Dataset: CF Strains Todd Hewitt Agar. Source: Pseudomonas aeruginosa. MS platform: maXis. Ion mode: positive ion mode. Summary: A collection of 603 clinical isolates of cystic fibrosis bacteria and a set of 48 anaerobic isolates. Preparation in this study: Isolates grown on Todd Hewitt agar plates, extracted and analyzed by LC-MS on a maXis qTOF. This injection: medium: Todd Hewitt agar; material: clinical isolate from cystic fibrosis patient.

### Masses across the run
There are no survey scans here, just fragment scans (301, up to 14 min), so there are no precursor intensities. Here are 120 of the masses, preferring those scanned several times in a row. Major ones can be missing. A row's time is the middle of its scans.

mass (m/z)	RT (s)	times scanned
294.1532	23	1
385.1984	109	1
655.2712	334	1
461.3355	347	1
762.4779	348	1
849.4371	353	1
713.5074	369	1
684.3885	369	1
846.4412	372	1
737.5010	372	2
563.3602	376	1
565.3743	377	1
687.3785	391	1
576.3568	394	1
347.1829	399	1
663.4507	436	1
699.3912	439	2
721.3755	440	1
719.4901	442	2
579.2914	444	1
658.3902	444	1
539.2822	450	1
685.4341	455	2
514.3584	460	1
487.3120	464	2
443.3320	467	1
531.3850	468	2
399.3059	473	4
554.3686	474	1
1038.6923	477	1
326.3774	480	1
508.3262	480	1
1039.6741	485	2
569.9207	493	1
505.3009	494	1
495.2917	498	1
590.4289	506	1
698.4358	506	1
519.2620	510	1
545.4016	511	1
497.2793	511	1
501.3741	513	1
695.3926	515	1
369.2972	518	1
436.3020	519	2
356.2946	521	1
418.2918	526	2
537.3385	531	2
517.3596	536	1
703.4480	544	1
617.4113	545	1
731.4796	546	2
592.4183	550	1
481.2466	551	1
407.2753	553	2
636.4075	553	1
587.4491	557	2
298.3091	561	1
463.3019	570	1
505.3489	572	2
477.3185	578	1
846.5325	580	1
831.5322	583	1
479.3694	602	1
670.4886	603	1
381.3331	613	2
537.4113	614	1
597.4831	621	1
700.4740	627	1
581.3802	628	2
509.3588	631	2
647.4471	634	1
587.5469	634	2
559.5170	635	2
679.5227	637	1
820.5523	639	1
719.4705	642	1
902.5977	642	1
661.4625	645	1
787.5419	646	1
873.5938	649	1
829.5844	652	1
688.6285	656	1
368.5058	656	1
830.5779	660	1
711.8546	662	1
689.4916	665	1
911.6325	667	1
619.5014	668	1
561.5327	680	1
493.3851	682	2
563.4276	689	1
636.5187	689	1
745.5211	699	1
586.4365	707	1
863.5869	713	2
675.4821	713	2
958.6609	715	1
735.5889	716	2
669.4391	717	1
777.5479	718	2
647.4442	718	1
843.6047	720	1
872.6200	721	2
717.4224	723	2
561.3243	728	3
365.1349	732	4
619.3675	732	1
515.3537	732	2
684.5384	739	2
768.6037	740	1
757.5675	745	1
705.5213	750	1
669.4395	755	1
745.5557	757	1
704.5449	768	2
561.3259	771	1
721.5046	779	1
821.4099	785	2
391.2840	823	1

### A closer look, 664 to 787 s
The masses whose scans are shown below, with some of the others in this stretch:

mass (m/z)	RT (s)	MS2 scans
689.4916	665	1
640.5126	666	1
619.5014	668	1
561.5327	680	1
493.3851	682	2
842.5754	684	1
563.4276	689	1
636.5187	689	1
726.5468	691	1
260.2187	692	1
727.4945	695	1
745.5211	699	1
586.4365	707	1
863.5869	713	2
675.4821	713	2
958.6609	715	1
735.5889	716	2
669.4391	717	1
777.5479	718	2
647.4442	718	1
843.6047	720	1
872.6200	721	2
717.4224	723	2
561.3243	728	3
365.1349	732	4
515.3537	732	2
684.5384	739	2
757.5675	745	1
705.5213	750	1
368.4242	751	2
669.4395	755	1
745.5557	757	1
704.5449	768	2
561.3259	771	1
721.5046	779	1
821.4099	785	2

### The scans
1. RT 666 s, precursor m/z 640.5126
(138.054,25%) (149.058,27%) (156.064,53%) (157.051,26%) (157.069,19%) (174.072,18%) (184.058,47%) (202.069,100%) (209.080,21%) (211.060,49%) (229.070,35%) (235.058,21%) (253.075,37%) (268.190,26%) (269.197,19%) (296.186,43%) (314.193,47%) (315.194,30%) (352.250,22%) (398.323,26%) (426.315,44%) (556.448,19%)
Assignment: Ion formula probably C37H70NO7+. Confidence 0.68.
Peak assignments:
  138.054 = C7H8NO2+
  156.064 = C7H10NO3+
  202.069 = C8H12NO5+
  209.080 = C11H13O4+
  211.060 = C10H11O5+
  229.070 = C10H13O6+
  235.058 = C12H11O5+
  268.190 = C15H26NO3+
  296.186 = C16H26NO4+
  314.193 = C16H28NO5+
  315.194 = C20H27O3+
  352.250 = C20H34NO4+
  398.323 = C23H44NO4+

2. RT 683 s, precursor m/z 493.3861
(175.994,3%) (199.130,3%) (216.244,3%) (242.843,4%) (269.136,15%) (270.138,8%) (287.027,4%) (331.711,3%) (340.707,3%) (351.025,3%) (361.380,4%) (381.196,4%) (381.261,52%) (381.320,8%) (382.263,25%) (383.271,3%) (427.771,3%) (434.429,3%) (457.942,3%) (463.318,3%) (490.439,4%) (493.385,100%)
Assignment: Likely formula C28H54O5 ([M+Na]+, ion C28H54NaO5+). This scan alone may not settle the call. Confidence 0.78.
Chance of each structure for C28H54O5 [M+Na]+:
  17% 2-ethylhexyl 6-[6-(2-ethylhexoxy)-6-oxohexoxy]hexanoate, CCCCC(CC)COC(=O)CCCCCOCCCCCC(=O)OCC(CC)CCCC
  83% other
Peak assignments:
  199.130 = C9H20NaO3+
  381.261 = C20H38NaO5+
  493.385 = precursor

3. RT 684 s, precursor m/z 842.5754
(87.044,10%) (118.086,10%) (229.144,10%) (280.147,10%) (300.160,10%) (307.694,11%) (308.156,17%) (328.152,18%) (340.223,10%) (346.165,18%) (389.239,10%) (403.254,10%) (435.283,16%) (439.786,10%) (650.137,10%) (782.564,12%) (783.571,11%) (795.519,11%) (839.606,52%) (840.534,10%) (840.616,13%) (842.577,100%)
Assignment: Small ions: 118.086 C5H12NO2+, 87.044 C4H7O2+.

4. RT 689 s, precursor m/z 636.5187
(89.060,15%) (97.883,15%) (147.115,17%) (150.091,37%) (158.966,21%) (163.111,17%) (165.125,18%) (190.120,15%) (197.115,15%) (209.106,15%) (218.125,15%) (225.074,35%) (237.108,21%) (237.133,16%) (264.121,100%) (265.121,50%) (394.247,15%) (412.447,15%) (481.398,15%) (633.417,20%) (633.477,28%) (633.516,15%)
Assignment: Small ions: 89.060 C4H9O2+.

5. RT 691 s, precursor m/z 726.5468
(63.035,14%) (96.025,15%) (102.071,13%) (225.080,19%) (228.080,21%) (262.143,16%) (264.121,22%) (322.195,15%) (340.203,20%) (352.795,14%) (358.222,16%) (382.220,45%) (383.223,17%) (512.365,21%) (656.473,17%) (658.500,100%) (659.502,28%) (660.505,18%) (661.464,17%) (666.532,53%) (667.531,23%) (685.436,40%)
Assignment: Ranked ion formulas (unconfirmed): C41H77NO7P+, score 0.18.

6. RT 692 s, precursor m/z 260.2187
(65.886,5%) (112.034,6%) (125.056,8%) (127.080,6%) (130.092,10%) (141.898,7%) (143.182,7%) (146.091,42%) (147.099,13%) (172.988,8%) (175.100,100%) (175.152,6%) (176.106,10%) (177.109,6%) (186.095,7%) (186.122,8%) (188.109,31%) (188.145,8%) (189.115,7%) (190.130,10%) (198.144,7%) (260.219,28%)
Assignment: Unknown.

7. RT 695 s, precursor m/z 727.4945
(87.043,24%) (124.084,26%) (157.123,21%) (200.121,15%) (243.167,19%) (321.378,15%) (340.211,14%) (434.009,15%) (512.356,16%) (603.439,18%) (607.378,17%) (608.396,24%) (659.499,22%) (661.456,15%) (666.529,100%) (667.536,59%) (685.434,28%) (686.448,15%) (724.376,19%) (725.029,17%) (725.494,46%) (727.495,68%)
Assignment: Small ions: 157.123 C9H17O2+, 87.043 C4H7O2+.

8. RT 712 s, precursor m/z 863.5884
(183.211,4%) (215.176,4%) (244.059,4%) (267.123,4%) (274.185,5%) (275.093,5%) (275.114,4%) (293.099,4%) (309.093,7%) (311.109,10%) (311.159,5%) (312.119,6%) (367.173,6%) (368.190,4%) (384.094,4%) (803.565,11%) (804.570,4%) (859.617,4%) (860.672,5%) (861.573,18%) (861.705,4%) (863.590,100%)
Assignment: Neutral losses: C2H4O2 to 803.565.

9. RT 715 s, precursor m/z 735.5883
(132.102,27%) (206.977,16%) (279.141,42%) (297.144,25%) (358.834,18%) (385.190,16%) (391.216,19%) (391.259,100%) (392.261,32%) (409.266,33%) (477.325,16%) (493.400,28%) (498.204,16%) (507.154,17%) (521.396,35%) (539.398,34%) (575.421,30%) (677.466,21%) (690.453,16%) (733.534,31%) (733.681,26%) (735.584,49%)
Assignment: Ranked ion formulas (unconfirmed): C43H79N2O7+, score 0.19.

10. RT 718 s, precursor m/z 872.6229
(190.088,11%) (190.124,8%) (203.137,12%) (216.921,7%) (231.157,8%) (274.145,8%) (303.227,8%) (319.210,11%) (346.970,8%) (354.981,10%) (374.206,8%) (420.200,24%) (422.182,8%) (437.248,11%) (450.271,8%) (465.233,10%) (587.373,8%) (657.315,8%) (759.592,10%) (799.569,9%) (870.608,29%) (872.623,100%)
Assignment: Unassigned.

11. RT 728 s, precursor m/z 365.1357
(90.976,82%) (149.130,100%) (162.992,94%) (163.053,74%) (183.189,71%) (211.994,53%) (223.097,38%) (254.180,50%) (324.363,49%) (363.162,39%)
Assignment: Ion formula probably C20H22NaO5+. This scan alone may not settle the call.

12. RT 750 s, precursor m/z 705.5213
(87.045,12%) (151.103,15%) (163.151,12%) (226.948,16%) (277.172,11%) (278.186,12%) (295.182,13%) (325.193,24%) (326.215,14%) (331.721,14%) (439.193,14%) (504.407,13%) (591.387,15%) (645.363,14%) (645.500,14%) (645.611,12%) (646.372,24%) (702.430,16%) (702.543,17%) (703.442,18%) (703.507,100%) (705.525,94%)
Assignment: Neutral losses: C2H4O2 to 645.500. Small ions: 87.045 C4H7O2+.

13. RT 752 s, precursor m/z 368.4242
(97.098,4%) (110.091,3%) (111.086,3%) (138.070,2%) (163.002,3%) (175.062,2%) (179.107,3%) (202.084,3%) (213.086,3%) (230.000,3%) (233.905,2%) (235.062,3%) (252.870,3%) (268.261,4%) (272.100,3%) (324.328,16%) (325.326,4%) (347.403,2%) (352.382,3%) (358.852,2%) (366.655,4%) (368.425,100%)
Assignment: Ion formula probably C25H54N+. This scan alone may not settle the call.

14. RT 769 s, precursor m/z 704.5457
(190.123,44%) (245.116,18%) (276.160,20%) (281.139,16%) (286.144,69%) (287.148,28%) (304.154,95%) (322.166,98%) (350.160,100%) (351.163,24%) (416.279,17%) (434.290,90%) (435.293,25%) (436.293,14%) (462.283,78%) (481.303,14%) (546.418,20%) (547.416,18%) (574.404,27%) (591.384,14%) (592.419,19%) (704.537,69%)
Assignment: Ranked ion formulas (unconfirmed): C42H74NO7+, score 0.55. Top candidate: [M+H]+ of C42H73NO7. Assuming C42H74NO7+: fragments: 592.419 C34H58NO7+, 574.404 C34H56NO6+, 546.418 C33H56NO5+, 462.283 C26H40NO6+, 434.290 C25H40NO5+, 416.279 C25H38NO4+, 350.160 C18H24NO6+, 322.166 C17H24NO5+, 304.154 C17H22NO4+, 286.144 C17H20NO3+, 281.139 C15H21O5+, 276.160 C16H22NO3+, 245.116 C15H17O3+, 190.123 C12H16NO+.

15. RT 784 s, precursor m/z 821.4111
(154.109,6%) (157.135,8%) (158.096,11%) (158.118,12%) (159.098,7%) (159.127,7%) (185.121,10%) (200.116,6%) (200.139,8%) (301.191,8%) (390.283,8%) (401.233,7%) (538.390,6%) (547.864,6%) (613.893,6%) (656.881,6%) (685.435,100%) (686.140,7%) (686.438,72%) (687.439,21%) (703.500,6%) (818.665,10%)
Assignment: Small ions: 158.118 C8H16NO2+, 158.096 C11H12N+.

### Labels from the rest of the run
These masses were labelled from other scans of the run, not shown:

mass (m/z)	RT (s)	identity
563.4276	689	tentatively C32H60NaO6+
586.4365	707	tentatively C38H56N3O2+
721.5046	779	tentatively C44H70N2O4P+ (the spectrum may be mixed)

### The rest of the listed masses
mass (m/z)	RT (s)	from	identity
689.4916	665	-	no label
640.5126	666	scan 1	tentatively C37H70NO7+
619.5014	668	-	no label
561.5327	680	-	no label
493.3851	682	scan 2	probably C28H54O5 [M+Na]+
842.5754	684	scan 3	no label
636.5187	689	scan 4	no label
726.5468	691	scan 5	no label
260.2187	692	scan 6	no label
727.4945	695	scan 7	no label
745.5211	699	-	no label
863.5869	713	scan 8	no label
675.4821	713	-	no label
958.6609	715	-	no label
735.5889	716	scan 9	no label
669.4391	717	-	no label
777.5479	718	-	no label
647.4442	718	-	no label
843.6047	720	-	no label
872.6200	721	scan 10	no label
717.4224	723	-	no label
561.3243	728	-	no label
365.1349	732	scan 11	tentatively C20H22NaO5+
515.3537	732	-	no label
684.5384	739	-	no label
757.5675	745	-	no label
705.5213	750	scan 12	no label
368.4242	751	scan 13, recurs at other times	tentatively C25H54N+ (perhaps background, or a peak's tail)
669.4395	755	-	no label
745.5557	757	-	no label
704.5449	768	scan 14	no label
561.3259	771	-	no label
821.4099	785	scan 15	no label